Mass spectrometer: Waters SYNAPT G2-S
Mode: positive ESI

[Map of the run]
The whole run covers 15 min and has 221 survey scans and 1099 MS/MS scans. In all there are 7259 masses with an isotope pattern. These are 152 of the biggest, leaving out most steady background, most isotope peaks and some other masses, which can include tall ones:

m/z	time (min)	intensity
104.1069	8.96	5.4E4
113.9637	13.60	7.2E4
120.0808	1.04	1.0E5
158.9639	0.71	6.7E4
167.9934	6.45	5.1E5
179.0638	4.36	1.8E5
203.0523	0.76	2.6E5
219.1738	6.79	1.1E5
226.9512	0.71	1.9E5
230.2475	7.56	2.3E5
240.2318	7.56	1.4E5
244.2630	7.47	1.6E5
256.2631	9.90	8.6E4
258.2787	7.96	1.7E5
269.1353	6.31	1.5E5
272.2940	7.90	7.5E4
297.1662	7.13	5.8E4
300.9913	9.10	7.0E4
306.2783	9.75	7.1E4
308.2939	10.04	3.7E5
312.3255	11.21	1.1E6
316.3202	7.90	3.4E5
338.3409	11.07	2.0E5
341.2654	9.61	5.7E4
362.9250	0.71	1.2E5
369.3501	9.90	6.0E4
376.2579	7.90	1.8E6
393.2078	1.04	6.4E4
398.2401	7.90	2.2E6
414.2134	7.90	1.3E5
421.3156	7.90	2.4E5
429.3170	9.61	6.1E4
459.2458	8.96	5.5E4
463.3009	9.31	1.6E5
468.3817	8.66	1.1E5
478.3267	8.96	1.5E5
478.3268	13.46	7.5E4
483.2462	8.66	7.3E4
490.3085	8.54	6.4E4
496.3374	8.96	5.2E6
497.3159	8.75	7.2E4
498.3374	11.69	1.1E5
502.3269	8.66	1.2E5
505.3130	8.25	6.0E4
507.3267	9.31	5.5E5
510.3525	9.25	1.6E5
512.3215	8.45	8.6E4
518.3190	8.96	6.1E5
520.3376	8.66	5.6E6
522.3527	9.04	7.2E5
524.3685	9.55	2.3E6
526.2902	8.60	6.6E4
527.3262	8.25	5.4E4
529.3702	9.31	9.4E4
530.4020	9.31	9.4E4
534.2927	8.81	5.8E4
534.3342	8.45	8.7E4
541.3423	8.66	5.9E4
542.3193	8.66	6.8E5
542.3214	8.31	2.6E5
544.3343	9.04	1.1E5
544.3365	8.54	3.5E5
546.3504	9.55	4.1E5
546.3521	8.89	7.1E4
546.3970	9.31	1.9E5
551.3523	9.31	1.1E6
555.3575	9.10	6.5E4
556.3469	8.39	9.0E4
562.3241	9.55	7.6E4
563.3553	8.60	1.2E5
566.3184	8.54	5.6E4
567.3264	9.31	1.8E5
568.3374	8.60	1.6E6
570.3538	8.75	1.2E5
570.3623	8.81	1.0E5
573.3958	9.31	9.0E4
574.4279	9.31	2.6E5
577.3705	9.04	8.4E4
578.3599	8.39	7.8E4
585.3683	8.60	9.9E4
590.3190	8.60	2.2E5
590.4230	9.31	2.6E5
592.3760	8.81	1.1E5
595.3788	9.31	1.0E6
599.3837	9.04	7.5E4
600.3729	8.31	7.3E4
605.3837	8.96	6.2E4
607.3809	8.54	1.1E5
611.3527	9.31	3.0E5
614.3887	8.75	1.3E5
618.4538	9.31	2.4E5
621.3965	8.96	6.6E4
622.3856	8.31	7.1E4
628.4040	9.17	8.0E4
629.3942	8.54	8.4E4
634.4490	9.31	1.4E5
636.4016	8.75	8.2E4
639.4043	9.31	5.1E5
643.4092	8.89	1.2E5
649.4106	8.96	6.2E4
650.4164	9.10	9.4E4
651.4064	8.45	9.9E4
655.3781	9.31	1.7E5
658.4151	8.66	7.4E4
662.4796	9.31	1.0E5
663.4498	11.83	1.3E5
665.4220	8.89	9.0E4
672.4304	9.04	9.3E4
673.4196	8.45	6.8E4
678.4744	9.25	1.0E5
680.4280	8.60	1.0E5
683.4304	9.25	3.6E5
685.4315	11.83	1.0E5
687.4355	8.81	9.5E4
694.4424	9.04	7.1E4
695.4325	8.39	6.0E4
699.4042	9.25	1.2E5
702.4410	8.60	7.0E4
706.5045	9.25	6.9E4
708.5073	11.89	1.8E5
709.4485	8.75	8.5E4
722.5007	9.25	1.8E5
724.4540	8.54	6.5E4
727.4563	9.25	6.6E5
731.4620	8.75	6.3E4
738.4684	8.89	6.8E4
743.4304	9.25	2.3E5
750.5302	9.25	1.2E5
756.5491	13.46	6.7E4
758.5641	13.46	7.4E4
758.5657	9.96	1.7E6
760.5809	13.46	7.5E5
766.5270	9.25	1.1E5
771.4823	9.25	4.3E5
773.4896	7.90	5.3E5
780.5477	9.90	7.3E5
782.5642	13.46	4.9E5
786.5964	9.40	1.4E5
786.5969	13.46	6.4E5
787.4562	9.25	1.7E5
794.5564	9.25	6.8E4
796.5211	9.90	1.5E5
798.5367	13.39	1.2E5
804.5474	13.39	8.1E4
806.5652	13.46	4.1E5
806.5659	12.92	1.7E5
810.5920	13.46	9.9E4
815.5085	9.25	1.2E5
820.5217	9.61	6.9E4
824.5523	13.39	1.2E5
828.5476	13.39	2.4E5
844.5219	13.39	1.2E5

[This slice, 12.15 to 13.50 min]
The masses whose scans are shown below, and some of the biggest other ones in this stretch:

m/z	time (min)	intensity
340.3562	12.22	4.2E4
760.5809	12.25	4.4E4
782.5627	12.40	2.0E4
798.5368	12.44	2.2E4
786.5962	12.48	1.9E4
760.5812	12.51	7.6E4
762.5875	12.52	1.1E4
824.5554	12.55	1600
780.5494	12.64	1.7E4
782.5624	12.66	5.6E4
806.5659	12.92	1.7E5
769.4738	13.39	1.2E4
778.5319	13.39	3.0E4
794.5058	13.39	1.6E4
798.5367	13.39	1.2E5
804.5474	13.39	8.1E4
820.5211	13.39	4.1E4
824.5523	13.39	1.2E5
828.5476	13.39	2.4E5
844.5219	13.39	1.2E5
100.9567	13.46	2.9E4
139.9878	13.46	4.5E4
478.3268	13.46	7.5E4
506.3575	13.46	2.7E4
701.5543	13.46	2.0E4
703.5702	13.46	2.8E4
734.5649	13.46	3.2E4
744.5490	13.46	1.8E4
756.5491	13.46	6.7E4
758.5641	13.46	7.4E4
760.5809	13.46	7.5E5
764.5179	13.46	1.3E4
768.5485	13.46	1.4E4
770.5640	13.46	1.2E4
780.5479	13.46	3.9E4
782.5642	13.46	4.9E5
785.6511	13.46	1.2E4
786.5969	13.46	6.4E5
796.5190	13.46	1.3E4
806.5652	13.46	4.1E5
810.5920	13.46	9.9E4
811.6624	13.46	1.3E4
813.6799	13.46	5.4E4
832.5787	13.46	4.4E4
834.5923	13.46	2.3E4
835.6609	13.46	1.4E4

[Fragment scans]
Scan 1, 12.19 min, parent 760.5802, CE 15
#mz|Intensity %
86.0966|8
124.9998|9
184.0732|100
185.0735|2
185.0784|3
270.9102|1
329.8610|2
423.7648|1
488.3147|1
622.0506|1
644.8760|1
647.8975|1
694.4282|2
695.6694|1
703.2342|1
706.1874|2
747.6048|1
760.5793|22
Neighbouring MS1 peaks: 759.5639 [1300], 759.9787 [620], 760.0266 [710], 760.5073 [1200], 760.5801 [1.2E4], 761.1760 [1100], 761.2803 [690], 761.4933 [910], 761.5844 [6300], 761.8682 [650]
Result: Ion C42H83NO8P+, likely [M+H]+ of C42H82NO8P; structure open. Estimated probability 0.92. Likely class: Glycerophospholipids.
Assigned peaks:
- 86.0966 C5H12N+
- 124.9998 C2H6O4P+
- 184.0732 C5H15NO4P+
- 760.5793 C42H83NO8P+ (precursor)

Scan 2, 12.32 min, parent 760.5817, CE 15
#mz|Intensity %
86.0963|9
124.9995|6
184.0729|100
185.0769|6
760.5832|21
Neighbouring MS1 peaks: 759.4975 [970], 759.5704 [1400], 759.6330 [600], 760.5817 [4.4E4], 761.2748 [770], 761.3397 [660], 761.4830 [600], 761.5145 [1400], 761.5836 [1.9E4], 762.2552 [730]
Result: Ion C42H83NO8P+, likely [M+H]+ of C42H82NO8P; structure open. Estimated probability 0.94. Likely class: Glycerophospholipids.
Assigned peaks:
- 86.0963 C5H12N+
- 124.9995 C2H6O4P+
- 184.0729 C5H15NO4P+
- 760.5832 C42H83NO8P+ (precursor)

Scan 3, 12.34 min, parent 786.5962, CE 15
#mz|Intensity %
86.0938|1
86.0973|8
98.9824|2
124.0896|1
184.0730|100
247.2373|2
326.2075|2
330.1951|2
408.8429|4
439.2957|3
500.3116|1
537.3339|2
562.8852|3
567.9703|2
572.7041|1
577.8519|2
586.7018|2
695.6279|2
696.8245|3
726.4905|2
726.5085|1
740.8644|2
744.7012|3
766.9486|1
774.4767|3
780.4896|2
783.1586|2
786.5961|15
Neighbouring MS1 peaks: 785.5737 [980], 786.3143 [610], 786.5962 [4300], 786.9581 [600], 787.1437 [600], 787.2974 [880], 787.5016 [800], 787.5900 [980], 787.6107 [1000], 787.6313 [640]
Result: Composition C44H85NO8P+; not identified further. Estimated probability 0.99. Likely class: Glycerophospholipids.
Assigned peaks:
- 86.0973 C5H12N+
- 184.0730 C5H15NO4P+
- 786.5961 C44H85NO8P+ (precursor)

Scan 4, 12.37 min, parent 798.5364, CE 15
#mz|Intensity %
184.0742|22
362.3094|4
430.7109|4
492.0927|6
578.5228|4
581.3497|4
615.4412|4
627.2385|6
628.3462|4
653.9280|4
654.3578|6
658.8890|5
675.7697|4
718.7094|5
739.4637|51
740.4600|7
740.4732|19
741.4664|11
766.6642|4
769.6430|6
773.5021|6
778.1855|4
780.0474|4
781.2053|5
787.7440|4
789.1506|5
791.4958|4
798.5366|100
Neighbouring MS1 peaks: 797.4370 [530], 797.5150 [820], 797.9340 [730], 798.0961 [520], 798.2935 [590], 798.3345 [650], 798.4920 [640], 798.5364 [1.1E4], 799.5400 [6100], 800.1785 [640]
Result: A weak lead: PC 34:1, C42H82NO8P, [M+K]+. This ion alone may not settle the call. Estimated probability 0.57. The spectrum may be mixed.
Assigned peaks:
- 739.4637 C39H73KO8P+ (C3H9N lost)
- 740.4600 C38H72KNO8P+ (C4H10 lost)
- 798.5366 C42H82KNO8P+ (precursor)

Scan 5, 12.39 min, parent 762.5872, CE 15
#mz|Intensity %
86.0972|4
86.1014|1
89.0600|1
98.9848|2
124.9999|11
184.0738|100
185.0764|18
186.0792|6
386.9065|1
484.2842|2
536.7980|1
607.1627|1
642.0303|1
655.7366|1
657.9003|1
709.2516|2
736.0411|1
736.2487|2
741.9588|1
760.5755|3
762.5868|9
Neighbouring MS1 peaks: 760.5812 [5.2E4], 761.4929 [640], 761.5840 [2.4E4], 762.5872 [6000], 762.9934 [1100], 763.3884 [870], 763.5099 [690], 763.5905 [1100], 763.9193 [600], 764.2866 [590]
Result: Likely the lipid PC 34:1 (C42H82NO8P, [M+H]+). The selected precursor is its M+2 isotope peak. Estimated probability 0.84. The spectrum may be mixed.

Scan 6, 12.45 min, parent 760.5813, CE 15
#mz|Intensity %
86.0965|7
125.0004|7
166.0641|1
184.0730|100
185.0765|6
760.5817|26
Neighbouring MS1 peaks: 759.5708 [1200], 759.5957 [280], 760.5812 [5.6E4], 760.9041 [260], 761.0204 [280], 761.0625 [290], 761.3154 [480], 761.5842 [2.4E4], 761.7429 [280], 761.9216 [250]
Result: Fragments are those of a phosphatidylcholine. Mass fits PC 34:1, C42H82NO8P, as [M+H]+. Only the total of carbons and double bonds is known.
Assigned peaks:
- 86.0965 C5H12N+
- 125.0004 C2H6O4P+
- 184.0730 C5H15NO4P+
- 760.5817 C42H83NO8P+ (precursor)

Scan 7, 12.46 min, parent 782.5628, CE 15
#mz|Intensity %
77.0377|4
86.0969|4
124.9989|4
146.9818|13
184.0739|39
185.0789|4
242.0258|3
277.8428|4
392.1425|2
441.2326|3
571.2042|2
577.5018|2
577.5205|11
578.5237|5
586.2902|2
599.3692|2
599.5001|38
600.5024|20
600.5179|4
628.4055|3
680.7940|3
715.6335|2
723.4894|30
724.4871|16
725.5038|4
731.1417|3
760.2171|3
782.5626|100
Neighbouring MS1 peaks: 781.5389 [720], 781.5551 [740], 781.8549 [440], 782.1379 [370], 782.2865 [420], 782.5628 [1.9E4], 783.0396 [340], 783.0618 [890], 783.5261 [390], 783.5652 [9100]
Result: Ion formula probably C42H82NNaO8P+. Estimated probability 0.84. Likely class: Glycerophospholipids.
Assigned peaks:
- 77.0377 C6H5+
- 86.0969 C5H12N+
- 146.9818 C2H5NaO4P+
- 599.3692 C30H57NaO8P+ (C12H25N lost)
- 723.4894 C39H73NaO8P+ (C3H9N lost)
- 724.4871 C38H72NNaO8P+ (C4H10 lost)
- 782.5626 C42H82NNaO8P+ (precursor)

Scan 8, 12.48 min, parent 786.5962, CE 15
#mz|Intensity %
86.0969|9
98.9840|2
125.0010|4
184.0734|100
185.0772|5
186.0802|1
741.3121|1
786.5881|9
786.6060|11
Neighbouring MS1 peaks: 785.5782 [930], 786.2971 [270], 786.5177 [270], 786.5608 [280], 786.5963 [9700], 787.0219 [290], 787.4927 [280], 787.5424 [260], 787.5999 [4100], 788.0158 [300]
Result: Lipid: PC 36:2 (C44H84NO8P, [M+H]+).
Assigned peaks:
- 86.0969 C5H12N+
- 125.0010 C2H6O4P+
- 184.0734 C5H15NO4P+
- 786.6060 C44H85NO8P+ (precursor)

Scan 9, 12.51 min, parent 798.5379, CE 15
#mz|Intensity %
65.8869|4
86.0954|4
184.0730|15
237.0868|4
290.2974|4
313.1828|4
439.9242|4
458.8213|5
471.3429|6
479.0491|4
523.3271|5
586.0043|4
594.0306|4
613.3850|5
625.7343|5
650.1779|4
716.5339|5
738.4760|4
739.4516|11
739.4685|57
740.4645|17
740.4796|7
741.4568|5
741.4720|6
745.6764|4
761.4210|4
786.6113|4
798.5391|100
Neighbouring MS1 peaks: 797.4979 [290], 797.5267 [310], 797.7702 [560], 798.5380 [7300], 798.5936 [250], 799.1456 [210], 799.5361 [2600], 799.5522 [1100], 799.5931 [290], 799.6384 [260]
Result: Likely the lipid PC 34:1 (C42H82NO8P, [M+K]+). This ion alone may not settle the call. Estimated probability 0.78.
Assigned peaks:
- 86.0954 C5H12N+
- 716.5339 C38H80KNO6P+ (C4H2O2 lost)
- 739.4685 C39H73KO8P+ (C3H9N lost)
- 740.4645 C38H72KNO8P+ (C4H10 lost)
- 798.5391 C42H82KNO8P+ (precursor)

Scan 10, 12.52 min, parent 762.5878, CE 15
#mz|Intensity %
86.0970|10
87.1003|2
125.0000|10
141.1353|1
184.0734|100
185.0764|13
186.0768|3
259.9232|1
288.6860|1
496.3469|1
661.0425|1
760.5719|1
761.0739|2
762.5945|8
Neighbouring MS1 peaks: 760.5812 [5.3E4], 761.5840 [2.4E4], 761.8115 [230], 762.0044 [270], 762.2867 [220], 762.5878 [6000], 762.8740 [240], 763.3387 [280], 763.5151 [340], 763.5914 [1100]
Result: Likely the lipid PC 34:1 (C42H82NO8P, [M+H]+). The selected precursor is its M+2 isotope peak. Estimated probability 0.87.

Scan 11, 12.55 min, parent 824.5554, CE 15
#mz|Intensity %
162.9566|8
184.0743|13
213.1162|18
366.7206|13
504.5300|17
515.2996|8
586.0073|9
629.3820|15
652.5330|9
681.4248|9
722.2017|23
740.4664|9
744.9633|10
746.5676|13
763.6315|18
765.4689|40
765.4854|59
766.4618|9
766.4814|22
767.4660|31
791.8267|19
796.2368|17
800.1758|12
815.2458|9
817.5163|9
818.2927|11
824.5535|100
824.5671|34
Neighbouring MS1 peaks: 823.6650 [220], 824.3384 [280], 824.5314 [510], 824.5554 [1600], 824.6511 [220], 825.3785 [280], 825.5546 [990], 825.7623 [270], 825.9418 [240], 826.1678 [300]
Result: Composition C44H84KNO8P+; not identified further. This ion alone may not settle the call. The spectrum may be mixed.

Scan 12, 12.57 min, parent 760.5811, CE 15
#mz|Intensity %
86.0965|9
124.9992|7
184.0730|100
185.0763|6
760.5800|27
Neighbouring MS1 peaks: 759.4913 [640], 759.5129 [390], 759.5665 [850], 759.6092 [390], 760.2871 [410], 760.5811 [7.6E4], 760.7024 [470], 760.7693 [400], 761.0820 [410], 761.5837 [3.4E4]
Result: Ion C42H83NO8P+, likely [M+H]+ of C42H82NO8P; structure open. Estimated probability 0.94.
Assigned peaks:
- 86.0965 C5H12N+
- 124.9992 C2H6O4P+
- 184.0730 C5H15NO4P+
- 760.5800 C42H83NO8P+ (precursor)

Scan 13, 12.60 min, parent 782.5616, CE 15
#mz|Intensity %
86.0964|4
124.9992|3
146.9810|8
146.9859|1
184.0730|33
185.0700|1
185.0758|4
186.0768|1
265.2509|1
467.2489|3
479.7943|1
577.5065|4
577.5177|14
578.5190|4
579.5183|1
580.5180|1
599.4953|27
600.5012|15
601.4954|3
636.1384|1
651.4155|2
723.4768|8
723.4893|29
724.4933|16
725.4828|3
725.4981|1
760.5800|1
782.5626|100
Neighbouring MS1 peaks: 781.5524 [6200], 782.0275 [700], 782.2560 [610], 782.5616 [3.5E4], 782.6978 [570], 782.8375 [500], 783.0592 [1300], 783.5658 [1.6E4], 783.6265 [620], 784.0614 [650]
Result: Ion formula probably C42H82NNaO8P+. Estimated probability 0.89. Likely class: Glycerophospholipids.
Assigned peaks:
- 86.0964 C5H12N+
- 146.9810 C2H5NaO4P+
- 265.2509 C16H34NaO+
- 579.5183 C40H67O2+
- 723.4893 C39H73NaO8P+ (C3H9N lost)
- 724.4933 C38H72NNaO8P+ (C4H10 lost)
- 782.5626 C42H82NNaO8P+ (precursor)

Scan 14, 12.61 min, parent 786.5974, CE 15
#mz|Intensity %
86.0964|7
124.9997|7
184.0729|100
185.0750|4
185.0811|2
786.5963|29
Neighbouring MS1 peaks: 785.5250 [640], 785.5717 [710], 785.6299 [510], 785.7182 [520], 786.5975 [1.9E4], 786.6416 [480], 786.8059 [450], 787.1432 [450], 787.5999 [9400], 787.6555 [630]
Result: phosphatidylcholine; PC 36:2; C44H84NO8P; [M+H]+. Only the total of carbons and double bonds is known.
Assigned peaks:
- 86.0964 C5H12N+
- 124.9997 C2H6O4P+
- 184.0729 C5H15NO4P+
- 786.5963 C44H85NO8P+ (precursor)

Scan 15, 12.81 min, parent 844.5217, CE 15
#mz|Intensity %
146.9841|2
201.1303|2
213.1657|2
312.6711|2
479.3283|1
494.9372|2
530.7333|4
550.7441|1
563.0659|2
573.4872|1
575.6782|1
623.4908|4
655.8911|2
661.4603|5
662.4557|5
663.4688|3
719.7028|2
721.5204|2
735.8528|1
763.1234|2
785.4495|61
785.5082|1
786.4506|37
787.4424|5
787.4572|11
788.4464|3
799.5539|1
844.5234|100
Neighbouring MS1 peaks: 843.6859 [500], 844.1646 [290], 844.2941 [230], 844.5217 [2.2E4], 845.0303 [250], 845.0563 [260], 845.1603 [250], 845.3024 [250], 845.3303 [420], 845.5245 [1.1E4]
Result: A weak lead: PC 38:6, C46H80NO8P, [M+K]+. This ion alone may not settle the call. Estimated probability 0.65.
Assigned peaks:
- 785.4495 C43H71KO8P+ (C3H9N lost)
- 786.4506 C42H70KNO8P+ (C4H10 lost)
- 787.4572 C42H71KNO8P+•
- 844.5234 C46H80KNO8P+ (precursor)

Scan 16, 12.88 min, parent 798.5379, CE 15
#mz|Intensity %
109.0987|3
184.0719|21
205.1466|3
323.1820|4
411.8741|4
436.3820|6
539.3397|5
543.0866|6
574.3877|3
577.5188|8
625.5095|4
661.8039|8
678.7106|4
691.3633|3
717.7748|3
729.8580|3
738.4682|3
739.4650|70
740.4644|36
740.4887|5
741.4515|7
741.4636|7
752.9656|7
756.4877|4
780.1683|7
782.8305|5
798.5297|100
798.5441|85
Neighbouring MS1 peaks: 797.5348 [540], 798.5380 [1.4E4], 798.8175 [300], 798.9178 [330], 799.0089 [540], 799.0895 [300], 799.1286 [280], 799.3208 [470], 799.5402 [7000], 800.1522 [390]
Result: A weak lead: PC 34:1, C42H82NO8P, [M+K]+. This ion alone may not settle the call. Estimated probability 0.66.
Assigned peaks:
- 436.3820 C27H50NO3+
- 577.5188 C37H69O4+
- 739.4650 C39H73KO8P+ (C3H9N lost)
- 740.4644 C38H72KNO8P+ (C4H10 lost)
- 798.5441 C42H82KNO8P+ (precursor)

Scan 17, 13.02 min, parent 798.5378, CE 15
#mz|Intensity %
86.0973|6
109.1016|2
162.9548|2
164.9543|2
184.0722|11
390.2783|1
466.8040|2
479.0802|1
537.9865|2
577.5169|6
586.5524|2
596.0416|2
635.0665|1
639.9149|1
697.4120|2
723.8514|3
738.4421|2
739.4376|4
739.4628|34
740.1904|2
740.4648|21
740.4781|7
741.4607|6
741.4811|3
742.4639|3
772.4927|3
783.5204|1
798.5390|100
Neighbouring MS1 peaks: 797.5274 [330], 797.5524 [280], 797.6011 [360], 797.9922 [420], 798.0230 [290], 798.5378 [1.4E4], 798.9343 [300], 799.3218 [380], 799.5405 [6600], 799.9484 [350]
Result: Ion formula probably C45H78NNaO7P+. A better scan would help confirm this. Estimated probability 0.75.
Assigned peaks:
- 86.0973 C5H12N+
- 109.1016 C8H13+
- 740.4648 C41H68NNaO7P+ (C4H10 lost)
- 740.4781 C42H70NaO7P+•
- 798.5390 C45H78NNaO7P+ (precursor)

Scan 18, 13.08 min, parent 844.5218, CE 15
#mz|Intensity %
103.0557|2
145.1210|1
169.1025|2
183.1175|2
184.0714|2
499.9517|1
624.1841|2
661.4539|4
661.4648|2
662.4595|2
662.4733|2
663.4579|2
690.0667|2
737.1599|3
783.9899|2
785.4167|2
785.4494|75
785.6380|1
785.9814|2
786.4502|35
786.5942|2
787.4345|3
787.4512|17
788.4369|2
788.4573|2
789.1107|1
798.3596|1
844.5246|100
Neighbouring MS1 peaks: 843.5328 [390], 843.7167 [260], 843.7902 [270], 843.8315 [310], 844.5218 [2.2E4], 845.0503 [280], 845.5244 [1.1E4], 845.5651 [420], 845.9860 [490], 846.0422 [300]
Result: Likely the lipid PC 38:6 (C46H80NO8P, [M+K]+). This ion alone may not settle the call. Estimated probability 0.73.
Assigned peaks:
- 785.4494 C43H71KO8P+ (C3H9N lost)
- 844.5246 C46H80KNO8P+ (precursor)

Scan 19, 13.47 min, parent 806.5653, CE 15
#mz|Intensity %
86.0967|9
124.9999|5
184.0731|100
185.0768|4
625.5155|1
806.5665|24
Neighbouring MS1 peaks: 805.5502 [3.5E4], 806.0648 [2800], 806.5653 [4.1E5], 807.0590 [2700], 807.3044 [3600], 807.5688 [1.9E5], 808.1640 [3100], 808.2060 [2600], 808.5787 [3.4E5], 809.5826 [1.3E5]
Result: This mass peaks at the same time as that of scan 18, and the two masses fit one molecule, C46H80NO8P, as [M+K]+ there and [M+H]+ here. Lipid: PC 38:6 (C46H80NO8P, [M+H]+). Sum composition; the individual chains are not resolved.
Assigned peaks:
- 86.0967 C5H12N+
- 124.9999 C2H6O4P+
- 184.0731 C5H15NO4P+
- 806.5665 C46H81NO8P+ (precursor)

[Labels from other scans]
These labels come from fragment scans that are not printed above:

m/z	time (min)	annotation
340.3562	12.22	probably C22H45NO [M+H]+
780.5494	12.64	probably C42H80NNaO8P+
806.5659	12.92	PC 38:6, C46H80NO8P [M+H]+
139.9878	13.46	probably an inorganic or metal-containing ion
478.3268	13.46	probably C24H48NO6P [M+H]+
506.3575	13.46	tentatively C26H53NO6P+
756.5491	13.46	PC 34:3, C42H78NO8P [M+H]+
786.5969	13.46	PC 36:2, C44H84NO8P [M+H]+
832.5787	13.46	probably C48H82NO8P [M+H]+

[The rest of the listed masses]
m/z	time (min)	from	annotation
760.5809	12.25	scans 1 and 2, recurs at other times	probably C42H82NO8P [M+H]+ (perhaps background, or a peak's tail)
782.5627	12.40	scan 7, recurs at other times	tentatively C42H82NNaO8P+ (perhaps background, or a peak's tail)
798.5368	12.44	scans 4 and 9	likely PC 34:1, C42H82NO8P [M+K]+
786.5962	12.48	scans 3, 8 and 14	PC 36:2, C44H84NO8P [M+H]+
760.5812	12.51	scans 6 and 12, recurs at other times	PC 34:1, C42H82NO8P [M+H]+ (perhaps background, or a peak's tail)
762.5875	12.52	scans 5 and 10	perhaps an isotope peak of C42H83NO8P+
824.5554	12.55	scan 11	probably C44H84KNO8P+ (the spectrum may be mixed)
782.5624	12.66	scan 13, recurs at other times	tentatively C42H82NNaO8P+ (perhaps background, or a peak's tail)
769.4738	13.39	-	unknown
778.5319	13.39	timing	probably [M+Na]+ of the molecule that gives 756.5491 (PC 34:3)
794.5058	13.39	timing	probably [M+K]+ of the molecule that gives 756.5491 (PC 34:3)
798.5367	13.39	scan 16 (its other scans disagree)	tentatively PC 34:1, C42H82NO8P [M+K]+
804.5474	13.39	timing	probably [M+2Na-H]+ of the molecule that gives 798.5367 (tentatively PC 34:1)
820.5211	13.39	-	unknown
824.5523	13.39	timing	probably [M+K]+ of the molecule that gives 786.5969 (PC 36:2)
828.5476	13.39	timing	probably [M+Na]+ of the molecule that gives 806.5652 (PC 38:6)
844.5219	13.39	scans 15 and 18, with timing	probably [M+K]+ of the molecule that gives 806.5652 (PC 38:6)
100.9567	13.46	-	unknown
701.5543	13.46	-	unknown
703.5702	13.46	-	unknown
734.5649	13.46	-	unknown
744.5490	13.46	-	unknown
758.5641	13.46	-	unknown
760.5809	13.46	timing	probably [M+H]+ of the molecule that gives 798.5367 (tentatively PC 34:1)
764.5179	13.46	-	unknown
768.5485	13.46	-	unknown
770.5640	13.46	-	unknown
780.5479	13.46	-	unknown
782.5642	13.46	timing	probably [M+Na]+ of the molecule that gives 798.5367 (tentatively PC 34:1)
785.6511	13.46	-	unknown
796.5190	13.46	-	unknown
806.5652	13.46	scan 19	PC 38:6, C46H80NO8P [M+H]+
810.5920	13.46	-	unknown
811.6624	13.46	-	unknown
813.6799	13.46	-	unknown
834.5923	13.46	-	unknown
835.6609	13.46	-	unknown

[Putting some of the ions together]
- At 13.39 min, 4 masses probably come from one molecule, tentatively PC 34:1 (C42H82NO8P): 798.5367 [M+K]+, 760.5809 [M+H]+, 782.5642 [M+Na]+ and 804.5474 [M+2Na-H]+.
- At 13.46 min, 3 masses probably come from one molecule, PC 38:6 (C46H80NO8P): 806.5652 [M+H]+, 828.5476 [M+Na]+ and 844.5219 [M+K]+.
- At 13.46 min, 2 masses probably come from one molecule, PC 36:2 (C44H84NO8P): 786.5969 [M+H]+ and 824.5523 [M+K]+.
- At 13.46 min, 3 masses probably come from one molecule, PC 34:3 (C42H78NO8P): 756.5491 [M+H]+, 778.5319 [M+Na]+ and 794.5058 [M+K]+.